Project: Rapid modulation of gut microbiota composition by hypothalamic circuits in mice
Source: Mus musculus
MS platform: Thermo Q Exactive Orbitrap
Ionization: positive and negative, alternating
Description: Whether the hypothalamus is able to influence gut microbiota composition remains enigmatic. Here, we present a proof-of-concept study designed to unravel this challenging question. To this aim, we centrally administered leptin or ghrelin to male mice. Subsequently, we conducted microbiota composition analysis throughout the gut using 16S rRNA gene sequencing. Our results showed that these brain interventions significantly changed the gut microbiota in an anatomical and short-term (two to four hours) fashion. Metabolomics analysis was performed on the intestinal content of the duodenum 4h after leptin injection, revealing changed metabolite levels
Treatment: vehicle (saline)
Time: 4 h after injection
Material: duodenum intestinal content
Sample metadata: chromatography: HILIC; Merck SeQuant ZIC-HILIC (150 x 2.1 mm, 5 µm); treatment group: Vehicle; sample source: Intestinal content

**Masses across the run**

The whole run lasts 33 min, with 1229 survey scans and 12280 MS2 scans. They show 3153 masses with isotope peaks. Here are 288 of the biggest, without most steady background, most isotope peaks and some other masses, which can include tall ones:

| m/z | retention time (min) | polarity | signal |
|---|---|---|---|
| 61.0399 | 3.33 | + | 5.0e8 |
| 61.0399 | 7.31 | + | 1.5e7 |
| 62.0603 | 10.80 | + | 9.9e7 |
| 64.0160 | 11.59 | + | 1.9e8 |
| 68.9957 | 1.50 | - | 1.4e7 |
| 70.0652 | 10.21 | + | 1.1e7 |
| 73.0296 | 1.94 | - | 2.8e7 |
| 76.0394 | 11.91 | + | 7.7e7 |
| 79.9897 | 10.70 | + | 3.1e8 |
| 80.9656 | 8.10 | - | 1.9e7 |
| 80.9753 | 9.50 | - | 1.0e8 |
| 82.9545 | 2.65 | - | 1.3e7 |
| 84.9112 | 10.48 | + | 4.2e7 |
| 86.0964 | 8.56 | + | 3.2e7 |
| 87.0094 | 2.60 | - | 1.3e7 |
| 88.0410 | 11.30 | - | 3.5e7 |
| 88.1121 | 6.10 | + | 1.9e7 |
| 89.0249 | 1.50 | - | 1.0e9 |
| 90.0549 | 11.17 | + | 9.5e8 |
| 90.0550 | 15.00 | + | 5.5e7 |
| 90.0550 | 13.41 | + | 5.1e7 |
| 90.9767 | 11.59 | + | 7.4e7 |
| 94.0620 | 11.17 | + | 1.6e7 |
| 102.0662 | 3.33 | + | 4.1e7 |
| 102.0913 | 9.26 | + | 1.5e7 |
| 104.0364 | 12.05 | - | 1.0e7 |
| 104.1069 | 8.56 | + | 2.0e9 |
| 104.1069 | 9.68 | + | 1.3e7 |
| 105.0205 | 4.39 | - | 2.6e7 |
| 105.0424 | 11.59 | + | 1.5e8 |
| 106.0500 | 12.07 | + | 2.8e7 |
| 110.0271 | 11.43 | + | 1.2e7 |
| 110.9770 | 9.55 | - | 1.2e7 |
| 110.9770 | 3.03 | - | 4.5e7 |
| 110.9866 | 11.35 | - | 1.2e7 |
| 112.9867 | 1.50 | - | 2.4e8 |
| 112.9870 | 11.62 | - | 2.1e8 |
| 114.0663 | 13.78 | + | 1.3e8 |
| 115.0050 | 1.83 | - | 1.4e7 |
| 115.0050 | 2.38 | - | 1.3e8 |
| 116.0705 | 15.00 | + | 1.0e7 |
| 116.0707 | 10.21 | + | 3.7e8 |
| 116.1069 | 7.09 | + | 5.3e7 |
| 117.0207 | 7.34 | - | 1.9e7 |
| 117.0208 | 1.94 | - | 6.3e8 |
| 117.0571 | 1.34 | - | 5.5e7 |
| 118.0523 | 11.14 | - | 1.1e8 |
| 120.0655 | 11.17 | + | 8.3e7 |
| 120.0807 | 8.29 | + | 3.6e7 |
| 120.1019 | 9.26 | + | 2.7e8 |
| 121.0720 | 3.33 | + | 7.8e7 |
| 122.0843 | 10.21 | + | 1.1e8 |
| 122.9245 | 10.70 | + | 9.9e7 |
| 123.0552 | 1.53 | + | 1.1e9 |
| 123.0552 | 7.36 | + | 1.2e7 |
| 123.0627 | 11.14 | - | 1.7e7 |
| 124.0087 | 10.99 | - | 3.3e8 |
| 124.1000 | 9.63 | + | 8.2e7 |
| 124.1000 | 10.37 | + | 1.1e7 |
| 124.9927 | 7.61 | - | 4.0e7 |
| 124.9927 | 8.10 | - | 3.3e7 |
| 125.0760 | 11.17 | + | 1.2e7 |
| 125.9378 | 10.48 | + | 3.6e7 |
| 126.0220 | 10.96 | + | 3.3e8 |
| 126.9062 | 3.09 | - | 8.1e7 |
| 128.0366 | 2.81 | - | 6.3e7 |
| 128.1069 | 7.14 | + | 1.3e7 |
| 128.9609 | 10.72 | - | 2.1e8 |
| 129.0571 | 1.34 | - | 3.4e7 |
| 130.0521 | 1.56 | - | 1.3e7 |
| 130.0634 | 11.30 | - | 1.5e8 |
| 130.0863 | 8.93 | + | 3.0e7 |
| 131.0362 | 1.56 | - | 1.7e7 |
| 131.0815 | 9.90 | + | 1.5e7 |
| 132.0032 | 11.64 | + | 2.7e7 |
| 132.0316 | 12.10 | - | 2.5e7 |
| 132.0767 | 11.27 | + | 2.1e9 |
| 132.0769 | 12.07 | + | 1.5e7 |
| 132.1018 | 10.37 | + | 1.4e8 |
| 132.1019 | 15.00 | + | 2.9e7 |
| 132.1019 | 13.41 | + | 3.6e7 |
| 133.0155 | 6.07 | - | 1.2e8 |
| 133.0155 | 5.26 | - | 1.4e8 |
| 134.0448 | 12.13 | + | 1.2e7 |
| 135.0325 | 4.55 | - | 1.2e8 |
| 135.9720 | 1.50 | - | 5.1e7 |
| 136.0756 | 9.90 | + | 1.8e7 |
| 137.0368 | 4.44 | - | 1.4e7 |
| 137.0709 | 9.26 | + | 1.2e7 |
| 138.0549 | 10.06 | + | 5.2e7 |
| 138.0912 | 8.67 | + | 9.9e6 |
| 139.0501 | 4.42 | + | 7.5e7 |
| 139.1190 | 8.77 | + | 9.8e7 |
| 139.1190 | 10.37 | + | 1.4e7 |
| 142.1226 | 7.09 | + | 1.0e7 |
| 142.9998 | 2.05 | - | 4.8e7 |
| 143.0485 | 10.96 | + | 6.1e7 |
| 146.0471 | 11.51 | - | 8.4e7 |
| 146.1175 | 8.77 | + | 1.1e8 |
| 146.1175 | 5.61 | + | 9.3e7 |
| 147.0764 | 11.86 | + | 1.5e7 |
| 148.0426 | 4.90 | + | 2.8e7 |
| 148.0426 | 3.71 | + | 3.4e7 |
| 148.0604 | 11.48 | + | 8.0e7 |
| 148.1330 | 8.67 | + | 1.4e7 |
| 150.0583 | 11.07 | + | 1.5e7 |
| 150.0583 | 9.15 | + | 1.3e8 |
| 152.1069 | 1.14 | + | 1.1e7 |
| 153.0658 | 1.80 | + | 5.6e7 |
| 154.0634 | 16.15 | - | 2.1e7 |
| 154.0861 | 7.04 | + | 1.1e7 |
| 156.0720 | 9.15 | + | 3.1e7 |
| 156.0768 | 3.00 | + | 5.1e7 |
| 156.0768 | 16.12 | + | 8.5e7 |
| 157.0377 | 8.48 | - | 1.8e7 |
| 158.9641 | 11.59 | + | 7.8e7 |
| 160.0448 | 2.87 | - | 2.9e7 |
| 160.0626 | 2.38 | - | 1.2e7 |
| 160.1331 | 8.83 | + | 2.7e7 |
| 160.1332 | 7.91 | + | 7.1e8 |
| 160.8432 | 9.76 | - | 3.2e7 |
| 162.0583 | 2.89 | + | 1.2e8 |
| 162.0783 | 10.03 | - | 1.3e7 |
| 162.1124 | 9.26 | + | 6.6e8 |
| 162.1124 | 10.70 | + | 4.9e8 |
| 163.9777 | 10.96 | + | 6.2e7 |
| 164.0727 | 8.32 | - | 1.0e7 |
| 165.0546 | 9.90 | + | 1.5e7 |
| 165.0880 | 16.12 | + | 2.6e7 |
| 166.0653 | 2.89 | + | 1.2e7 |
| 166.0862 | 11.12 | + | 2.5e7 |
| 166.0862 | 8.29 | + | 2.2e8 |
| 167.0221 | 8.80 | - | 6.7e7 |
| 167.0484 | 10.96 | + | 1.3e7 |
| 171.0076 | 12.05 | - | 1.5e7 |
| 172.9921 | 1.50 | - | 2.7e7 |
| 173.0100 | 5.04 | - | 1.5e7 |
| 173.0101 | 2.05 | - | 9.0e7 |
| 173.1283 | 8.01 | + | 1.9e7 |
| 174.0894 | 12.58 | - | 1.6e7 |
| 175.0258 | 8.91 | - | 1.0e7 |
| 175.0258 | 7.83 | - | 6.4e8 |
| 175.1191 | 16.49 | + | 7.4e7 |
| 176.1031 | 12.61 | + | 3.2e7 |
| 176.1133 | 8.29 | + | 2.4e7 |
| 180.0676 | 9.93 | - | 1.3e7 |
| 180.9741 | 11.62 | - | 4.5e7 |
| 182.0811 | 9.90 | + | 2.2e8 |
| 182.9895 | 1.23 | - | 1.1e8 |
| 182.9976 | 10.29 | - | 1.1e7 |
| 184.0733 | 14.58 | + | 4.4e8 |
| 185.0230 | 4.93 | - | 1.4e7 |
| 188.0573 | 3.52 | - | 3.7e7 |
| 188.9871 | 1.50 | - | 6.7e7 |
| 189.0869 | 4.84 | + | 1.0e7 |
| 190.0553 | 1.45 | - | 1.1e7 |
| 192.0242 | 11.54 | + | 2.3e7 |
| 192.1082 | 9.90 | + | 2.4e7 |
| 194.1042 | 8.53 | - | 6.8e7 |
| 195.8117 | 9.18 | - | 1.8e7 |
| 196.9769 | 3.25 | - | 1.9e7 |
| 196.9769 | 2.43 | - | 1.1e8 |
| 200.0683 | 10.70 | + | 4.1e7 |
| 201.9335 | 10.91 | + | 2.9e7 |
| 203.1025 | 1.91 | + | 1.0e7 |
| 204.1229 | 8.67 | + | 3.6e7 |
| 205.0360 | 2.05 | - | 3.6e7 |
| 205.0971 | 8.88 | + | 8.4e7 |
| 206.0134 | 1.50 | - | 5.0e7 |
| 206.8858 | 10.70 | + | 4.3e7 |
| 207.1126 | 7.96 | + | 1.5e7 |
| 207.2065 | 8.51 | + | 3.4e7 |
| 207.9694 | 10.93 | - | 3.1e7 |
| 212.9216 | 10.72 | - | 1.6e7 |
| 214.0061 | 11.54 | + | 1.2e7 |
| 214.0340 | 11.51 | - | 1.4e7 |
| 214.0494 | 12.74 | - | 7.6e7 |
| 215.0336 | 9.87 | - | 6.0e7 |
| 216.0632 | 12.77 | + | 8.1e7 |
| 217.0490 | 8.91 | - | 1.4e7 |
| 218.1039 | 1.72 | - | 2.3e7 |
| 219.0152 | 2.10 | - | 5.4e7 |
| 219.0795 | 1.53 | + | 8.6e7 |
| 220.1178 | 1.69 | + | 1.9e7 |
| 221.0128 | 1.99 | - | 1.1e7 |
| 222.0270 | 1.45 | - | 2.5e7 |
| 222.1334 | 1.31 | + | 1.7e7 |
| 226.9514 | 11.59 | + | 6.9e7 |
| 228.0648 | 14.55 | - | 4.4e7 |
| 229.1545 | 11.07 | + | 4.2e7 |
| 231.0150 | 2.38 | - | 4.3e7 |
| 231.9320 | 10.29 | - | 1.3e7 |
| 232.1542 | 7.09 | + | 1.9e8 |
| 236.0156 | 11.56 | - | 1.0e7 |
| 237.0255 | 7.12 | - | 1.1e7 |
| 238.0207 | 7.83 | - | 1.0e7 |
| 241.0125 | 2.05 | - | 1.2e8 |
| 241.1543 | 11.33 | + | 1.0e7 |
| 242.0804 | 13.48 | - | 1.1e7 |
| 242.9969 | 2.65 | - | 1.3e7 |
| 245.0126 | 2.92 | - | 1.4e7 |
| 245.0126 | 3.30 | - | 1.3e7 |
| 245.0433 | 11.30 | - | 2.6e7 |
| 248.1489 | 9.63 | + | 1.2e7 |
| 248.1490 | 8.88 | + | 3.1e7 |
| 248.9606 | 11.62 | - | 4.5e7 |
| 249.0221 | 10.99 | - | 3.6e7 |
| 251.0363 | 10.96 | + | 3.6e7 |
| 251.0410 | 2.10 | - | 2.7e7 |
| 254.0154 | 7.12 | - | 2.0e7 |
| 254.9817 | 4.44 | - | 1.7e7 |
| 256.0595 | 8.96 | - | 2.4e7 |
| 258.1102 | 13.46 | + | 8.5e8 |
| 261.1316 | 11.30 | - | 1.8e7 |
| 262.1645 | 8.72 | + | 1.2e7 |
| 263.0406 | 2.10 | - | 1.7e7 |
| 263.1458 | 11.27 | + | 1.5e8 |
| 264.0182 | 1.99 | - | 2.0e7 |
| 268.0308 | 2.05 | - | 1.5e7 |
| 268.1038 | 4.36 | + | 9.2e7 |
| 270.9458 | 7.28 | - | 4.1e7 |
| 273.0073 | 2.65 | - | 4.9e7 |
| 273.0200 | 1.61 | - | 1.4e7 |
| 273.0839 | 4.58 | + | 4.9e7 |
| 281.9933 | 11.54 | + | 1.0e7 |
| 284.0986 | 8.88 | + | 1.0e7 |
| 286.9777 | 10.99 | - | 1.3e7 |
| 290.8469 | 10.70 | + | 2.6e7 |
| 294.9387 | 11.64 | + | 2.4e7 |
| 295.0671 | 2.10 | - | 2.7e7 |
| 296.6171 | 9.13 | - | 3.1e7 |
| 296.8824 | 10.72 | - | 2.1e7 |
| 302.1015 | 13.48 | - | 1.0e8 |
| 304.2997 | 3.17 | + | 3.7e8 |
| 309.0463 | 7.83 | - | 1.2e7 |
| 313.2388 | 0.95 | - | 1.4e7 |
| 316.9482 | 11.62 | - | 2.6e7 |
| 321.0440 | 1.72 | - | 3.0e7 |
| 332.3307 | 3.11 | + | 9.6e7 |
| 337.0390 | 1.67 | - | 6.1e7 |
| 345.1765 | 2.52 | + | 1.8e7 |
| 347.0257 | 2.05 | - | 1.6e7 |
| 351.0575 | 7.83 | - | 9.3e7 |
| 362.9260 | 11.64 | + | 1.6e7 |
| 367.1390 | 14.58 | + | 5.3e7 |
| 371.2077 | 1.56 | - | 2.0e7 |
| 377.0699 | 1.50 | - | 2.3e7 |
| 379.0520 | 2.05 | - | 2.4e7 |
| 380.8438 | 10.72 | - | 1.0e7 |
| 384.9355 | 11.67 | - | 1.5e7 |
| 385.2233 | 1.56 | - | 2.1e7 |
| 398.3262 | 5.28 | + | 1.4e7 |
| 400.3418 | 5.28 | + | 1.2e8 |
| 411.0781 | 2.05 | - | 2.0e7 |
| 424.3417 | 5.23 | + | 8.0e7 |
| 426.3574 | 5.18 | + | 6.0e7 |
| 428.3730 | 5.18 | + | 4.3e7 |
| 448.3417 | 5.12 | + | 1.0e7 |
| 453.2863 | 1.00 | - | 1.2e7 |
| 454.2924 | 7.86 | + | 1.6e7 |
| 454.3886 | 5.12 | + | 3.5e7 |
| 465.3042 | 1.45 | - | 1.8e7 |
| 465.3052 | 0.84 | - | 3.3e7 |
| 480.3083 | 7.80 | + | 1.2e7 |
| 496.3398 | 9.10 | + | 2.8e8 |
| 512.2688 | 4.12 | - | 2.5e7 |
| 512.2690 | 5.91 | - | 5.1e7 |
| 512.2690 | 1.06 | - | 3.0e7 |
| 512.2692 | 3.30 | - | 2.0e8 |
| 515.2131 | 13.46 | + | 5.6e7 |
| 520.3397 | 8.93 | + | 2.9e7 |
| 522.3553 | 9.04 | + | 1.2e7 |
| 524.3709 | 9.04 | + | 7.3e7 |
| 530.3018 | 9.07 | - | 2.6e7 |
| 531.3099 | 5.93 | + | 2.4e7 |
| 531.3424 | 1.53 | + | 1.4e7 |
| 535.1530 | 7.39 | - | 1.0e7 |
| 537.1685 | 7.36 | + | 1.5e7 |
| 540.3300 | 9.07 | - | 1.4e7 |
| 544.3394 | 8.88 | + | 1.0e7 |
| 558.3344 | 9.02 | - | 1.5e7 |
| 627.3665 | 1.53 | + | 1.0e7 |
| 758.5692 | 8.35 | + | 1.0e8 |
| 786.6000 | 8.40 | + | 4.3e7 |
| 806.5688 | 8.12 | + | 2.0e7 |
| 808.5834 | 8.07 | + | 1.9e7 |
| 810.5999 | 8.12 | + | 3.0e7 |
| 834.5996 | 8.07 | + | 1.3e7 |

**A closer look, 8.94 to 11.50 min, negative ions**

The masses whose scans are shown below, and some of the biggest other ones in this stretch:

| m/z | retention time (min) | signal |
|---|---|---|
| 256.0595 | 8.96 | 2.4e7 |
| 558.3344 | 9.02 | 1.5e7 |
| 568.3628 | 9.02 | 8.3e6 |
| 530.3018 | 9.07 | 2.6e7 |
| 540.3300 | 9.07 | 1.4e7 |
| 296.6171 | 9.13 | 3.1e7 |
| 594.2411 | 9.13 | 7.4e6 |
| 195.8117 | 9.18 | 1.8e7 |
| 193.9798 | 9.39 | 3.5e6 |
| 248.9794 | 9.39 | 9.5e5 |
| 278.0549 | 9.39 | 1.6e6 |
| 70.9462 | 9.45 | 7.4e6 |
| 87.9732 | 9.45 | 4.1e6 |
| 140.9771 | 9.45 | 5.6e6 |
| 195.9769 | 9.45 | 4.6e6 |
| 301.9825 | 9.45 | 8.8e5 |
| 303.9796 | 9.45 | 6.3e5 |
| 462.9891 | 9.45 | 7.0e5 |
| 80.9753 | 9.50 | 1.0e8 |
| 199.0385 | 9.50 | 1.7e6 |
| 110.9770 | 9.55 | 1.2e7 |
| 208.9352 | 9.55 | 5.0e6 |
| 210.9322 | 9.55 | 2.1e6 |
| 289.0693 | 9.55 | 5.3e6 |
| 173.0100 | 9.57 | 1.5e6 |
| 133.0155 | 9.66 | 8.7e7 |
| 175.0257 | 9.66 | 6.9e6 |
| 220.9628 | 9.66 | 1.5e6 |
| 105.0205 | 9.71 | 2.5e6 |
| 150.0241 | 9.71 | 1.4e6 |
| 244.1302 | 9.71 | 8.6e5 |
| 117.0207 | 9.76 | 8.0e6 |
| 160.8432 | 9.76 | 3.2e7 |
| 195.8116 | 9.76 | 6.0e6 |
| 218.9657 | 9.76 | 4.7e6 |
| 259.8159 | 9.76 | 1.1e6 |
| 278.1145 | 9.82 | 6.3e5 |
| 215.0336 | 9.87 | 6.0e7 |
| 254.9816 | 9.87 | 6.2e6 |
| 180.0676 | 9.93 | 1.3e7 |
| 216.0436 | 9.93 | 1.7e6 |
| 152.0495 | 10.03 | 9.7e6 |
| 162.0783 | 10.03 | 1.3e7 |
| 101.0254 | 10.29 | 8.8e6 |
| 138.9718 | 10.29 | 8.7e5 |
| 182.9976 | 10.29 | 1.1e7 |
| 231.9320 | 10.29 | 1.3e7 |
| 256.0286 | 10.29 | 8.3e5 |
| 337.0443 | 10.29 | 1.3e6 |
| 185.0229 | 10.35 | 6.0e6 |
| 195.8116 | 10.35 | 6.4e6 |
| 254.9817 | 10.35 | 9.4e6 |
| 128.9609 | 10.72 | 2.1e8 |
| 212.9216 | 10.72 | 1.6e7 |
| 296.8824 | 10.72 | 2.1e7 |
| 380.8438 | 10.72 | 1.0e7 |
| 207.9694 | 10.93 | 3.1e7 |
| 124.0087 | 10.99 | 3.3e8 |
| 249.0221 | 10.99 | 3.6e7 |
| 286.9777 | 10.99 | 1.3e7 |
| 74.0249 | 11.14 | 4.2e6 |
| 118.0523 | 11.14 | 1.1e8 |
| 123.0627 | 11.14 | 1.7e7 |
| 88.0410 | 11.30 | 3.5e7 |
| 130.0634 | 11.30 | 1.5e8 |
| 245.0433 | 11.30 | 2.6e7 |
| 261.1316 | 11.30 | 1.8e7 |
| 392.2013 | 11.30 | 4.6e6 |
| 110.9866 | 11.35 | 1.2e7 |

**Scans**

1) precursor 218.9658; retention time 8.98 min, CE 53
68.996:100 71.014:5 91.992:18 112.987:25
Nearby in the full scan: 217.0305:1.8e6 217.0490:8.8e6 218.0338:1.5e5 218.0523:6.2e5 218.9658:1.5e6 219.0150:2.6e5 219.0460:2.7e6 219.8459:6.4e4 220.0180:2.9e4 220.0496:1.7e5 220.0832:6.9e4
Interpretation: Likely formula C3H2F6O2 ([M+Cl]-, ion C3H2ClF6O2-). Confidence 0.84. The spectrum may be mixed.
Structure candidates for C3H2F6O2 [M+Cl]-, most likely first:
1,1,1,3,3,3-hexafluoropropane-2,2-diol, OC(O)(C(F)(F)F)C(F)(F)F: 57%
not listed: 43%
Peak formulas, by exact mass:
68.996 CF3-

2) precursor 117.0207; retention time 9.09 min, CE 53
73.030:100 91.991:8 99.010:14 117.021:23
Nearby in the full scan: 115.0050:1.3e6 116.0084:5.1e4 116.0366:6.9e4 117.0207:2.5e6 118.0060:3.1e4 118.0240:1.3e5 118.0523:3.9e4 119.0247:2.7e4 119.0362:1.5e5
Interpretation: The ion is C5HN4-. Another ion of the same compound would help confirm this.

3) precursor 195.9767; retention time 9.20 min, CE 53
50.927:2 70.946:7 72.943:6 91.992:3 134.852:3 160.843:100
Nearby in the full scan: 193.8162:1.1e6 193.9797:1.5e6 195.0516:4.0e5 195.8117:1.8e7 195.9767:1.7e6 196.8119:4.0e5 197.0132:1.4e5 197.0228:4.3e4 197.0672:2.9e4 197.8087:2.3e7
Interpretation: Likely inorganic or metal-containing ion. A better scan would help confirm this. Confidence 0.74. The spectrum may be mixed.

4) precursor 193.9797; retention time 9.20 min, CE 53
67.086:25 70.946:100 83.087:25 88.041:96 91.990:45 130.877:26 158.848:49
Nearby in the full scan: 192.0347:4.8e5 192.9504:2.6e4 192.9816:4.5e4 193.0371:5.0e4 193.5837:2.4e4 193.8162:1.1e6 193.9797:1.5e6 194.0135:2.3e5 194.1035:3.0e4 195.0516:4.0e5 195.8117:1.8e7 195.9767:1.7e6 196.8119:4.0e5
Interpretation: Likely inorganic or metal-containing ion. A better scan would help confirm this. Confidence 0.78.

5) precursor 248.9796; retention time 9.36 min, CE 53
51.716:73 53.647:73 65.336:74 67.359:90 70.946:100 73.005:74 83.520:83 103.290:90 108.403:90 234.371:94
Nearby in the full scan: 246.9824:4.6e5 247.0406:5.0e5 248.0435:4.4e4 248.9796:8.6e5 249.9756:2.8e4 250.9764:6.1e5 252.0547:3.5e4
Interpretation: Likely inorganic or metal-containing ion. A better scan would help confirm this. Confidence 0.78.

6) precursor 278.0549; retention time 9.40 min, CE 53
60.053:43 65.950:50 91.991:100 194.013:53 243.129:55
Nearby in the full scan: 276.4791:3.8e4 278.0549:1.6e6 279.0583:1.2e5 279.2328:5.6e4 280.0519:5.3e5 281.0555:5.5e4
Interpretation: Tentatively Cidofovir, Nc1ccn(CC(CO)OCP(=O)(O)O)c(=O)n1 (C8H14N3O6P, [M-H]-). Confidence 0.57.
Structure candidates for C8H14N3O6P [M-H]-, most likely first:
Cidofovir, Nc1ccn(CC(CO)OCP(=O)(O)O)c(=O)n1: 57%
not listed: 43%

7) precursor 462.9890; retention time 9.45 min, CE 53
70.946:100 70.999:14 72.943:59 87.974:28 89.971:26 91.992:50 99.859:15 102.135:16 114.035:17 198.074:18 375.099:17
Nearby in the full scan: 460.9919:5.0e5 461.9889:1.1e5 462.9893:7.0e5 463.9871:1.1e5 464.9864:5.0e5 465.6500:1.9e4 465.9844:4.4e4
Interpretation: Likely inorganic or metal-containing ion. Confidence 0.80.

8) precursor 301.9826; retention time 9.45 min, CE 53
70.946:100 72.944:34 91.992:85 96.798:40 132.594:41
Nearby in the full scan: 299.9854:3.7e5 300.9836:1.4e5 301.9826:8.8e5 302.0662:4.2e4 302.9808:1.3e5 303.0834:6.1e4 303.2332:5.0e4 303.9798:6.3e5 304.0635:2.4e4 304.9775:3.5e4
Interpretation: Likely inorganic or metal-containing ion. A better scan would help confirm this. Confidence 0.78.

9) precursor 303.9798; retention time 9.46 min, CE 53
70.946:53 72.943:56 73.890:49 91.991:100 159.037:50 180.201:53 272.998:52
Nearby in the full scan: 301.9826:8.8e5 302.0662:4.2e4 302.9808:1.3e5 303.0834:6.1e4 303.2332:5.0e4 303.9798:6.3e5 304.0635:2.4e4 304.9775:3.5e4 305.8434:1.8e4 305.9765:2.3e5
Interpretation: Likely inorganic or metal-containing ion. A better scan would help confirm this. Confidence 0.78.

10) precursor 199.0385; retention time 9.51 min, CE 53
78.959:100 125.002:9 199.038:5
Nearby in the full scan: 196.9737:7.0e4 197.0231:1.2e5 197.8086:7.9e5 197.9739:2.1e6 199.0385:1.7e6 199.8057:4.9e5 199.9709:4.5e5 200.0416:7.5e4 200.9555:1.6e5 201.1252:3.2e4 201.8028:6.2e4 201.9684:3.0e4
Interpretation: Likely inorganic or metal-containing ion. A better scan would help confirm this. Confidence 0.78.

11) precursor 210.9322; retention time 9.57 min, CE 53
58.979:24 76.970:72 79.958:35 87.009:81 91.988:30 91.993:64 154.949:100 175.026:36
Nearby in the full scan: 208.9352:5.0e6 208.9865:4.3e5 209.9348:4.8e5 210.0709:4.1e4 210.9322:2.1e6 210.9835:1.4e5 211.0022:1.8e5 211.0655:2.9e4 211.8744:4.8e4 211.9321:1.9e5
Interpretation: Likely inorganic or metal-containing ion. A better scan would help confirm this. Confidence 0.78.

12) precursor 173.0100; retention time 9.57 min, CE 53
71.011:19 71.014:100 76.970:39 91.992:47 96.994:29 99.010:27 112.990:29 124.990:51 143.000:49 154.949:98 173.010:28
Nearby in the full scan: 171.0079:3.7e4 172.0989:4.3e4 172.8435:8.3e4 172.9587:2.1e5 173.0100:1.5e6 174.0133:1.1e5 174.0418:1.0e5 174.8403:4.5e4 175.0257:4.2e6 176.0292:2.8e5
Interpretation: Best ion formula, uncertain: C6H5O6-.

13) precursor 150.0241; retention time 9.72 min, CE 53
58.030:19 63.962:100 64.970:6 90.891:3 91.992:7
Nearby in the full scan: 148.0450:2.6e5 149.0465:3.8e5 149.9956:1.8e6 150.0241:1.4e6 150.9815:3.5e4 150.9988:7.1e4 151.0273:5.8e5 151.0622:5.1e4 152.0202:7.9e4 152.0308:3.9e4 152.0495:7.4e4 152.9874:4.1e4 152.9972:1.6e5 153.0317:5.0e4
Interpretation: Likely inorganic or metal-containing ion. Confidence 0.80. The spectrum may be mixed.

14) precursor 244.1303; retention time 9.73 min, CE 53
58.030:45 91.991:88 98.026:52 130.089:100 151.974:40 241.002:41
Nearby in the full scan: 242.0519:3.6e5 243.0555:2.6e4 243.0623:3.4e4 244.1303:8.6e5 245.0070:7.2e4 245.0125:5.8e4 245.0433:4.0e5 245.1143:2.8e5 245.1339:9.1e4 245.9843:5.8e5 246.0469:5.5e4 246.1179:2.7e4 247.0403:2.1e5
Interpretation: Likely formula C10H19N3O4 ([M-H]-, ion C10H18N3O4-).

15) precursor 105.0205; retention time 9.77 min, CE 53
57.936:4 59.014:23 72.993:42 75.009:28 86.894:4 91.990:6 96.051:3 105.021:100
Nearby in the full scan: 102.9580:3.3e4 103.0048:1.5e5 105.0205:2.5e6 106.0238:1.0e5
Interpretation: Mass differences fit CH2O to 75.009, CH4O to 72.993. By mass alone: 75.009 C2H3O3-, 72.993 C2HO3-, 59.014 C2H3O2-.

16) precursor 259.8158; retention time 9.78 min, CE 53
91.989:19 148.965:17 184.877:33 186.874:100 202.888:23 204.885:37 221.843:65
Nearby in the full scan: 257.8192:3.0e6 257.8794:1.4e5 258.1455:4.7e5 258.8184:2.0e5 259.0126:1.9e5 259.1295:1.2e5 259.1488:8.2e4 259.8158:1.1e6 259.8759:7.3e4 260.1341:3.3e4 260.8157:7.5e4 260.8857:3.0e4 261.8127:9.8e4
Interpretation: Likely inorganic or metal-containing ion. Confidence 0.80.

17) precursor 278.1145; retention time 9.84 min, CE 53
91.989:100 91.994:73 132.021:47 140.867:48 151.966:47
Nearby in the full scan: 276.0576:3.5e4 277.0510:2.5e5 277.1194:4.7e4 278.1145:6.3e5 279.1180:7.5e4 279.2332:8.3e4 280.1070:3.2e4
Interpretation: Best ion formula, uncertain: C13H16N3O4-. A better scan would help confirm this. Some main peaks are unassigned, so the spectrum may be mixed.

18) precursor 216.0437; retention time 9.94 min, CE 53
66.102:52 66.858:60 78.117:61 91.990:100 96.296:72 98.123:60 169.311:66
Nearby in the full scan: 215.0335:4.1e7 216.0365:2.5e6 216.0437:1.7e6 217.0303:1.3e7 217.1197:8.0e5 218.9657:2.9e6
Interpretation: The ion is C9H11ClNO3-. Another ion of the same compound would help confirm this. Some main peaks are unassigned, so the spectrum may be mixed. The spectrum may be mixed.

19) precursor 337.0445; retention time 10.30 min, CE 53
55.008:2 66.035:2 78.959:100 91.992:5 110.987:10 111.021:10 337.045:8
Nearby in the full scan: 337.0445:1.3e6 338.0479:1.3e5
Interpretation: Likely formula C10H15N2O9P ([M-H]-, ion C10H14N2O9P-). Confidence 0.98.
Structure candidates for C10H15N2O9P [M-H]-, most likely first:
COP(=O)(O)OCC1OC(n2ccc(=O)[nH]c2=O)C(O)C1O: 48%
COP(=O)(O)OC1C(CO)OC(n2ccc(=O)[nH]c2=O)C1O: 3%
not listed: 49%
Peak formulas, by exact mass:
78.959 O3P-
111.021 C2H8O3P-
337.045 precursor

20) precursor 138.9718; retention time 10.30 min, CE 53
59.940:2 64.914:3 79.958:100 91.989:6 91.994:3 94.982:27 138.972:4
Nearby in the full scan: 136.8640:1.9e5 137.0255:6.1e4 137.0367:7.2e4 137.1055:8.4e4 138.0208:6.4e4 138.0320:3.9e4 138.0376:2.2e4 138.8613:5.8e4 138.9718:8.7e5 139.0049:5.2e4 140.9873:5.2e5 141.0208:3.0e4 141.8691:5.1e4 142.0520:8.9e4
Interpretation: Likely inorganic or metal-containing ion. Confidence 0.80.

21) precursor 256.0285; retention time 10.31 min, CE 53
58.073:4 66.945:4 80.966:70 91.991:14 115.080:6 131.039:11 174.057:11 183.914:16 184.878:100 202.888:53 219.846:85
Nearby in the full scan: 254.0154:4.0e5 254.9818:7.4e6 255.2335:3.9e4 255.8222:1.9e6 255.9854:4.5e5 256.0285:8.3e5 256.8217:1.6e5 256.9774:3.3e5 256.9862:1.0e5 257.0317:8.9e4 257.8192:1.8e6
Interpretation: Likely inorganic or metal-containing ion. Confidence 0.80. The spectrum may be mixed.

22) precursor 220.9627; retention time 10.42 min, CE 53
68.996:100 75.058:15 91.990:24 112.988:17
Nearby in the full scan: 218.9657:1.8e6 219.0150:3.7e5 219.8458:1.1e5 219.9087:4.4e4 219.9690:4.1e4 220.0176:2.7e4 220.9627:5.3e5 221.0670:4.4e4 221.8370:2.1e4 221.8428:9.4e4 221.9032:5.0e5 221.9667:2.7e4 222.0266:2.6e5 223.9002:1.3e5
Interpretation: [M+Cl]- of C3H2F6O2, probably 1,1,1,3,3,3-hexafluoropropane-2,2-diol, OC(O)(C(F)(F)F)C(F)(F)F. The selected precursor is its M+2 isotope peak. Confidence 0.73.

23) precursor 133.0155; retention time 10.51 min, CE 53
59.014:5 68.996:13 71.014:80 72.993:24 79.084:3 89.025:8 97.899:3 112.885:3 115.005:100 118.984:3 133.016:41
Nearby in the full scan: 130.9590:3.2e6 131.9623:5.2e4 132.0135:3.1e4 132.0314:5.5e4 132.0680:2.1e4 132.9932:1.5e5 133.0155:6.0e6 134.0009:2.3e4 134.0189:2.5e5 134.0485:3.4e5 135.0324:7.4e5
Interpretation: Best ion formula, uncertain: C5HN4O-. A better scan would help confirm this.

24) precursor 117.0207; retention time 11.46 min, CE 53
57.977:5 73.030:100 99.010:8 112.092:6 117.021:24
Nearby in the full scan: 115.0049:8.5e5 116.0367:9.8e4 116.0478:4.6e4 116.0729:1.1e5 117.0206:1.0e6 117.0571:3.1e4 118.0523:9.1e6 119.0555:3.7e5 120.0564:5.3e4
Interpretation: Best ion formula, uncertain: C5HN4-. Another ion of the same compound would help confirm this.

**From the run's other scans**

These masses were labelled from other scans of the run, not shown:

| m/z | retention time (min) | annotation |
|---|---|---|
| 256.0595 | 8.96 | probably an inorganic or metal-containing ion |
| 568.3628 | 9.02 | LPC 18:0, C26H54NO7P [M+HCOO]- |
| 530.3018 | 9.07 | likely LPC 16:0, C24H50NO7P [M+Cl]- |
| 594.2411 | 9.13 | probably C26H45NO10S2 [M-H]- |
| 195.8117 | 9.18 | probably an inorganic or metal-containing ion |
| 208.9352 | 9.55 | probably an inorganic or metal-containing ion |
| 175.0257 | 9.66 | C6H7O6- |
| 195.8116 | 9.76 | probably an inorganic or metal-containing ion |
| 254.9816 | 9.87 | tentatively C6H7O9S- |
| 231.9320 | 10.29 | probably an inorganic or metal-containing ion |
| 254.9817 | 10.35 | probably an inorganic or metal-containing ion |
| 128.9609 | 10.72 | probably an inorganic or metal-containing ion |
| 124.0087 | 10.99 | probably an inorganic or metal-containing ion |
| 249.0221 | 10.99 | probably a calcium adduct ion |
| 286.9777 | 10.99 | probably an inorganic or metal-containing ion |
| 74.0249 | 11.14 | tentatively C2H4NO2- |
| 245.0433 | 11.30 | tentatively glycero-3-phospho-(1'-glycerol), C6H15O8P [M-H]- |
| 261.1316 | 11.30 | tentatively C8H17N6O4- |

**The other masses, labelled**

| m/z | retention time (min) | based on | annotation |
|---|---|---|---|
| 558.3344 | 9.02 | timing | probably [M+Cl]- of the molecule that gives 568.3628 (LPC 18:0) |
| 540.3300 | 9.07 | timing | probably [M+HCOO]- of the molecule that gives 530.3018 (likely LPC 16:0) |
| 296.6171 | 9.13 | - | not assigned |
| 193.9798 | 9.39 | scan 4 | probably an inorganic or metal-containing ion |
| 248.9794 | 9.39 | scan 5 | probably an inorganic or metal-containing ion |
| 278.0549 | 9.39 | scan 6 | tentatively Cidofovir, C8H14N3O6P [M-H]- |
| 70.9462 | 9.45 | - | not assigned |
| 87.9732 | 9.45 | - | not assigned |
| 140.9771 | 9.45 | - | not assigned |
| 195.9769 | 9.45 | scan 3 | probably an inorganic or metal-containing ion |
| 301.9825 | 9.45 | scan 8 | probably an inorganic or metal-containing ion |
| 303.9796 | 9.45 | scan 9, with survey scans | probably an isotope peak of 301.9825 |
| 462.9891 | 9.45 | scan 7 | probably an inorganic or metal-containing ion |
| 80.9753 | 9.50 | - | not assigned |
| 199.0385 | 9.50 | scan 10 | probably an inorganic or metal-containing ion |
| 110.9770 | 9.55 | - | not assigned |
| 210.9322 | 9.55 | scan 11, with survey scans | probably an isotope peak of 208.9352 |
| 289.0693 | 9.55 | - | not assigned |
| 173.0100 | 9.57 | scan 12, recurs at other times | tentatively C6H5O6- (perhaps background, or a peak's tail) |
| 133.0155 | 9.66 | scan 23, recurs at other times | tentatively C5HN4O- (perhaps background, or a peak's tail) |
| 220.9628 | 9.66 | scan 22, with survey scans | probably an isotope peak of 218.9657 |
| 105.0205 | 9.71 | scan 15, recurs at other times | not assigned (perhaps background, or a peak's tail) |
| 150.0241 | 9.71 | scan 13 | probably an inorganic or metal-containing ion |
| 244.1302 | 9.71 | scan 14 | probably C10H19N3O4 [M-H]- |
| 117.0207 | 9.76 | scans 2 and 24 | probably C5HN4- |
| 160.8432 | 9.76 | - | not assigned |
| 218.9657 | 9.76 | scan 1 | probably C3H2F6O2 [M+Cl]- (the spectrum may be mixed) |
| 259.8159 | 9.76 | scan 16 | probably an inorganic or metal-containing ion |
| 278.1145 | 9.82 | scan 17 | tentatively C13H16N3O4- (the spectrum may be mixed) |
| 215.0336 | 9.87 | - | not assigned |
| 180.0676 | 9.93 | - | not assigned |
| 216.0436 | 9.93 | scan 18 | probably C9H11ClNO3- (the spectrum may be mixed) |
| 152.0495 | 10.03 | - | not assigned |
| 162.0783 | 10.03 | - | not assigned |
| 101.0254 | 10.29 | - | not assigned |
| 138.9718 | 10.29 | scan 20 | probably an inorganic or metal-containing ion |
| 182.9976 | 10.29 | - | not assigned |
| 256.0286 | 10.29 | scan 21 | probably an inorganic or metal-containing ion |
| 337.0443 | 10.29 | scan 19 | probably C10H15N2O9P [M-H]- |
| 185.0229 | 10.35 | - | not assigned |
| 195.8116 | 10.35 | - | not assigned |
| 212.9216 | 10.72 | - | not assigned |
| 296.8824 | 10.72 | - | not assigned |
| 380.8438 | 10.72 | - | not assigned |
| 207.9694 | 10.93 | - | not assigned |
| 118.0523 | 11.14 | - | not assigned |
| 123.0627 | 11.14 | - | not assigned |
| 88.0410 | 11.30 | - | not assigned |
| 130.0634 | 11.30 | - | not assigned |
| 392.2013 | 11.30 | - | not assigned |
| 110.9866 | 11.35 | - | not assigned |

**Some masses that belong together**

- At 9.02 min, 2 masses probably come from one molecule, LPC 18:0 (C26H54NO7P): 568.3628 [M+HCOO]- and 558.3344 [M+Cl]-.
- At 9.07 min, 2 masses probably come from one molecule, likely LPC 16:0 (C24H50NO7P): 530.3018 [M+Cl]- and 540.3300 [M+HCOO]-.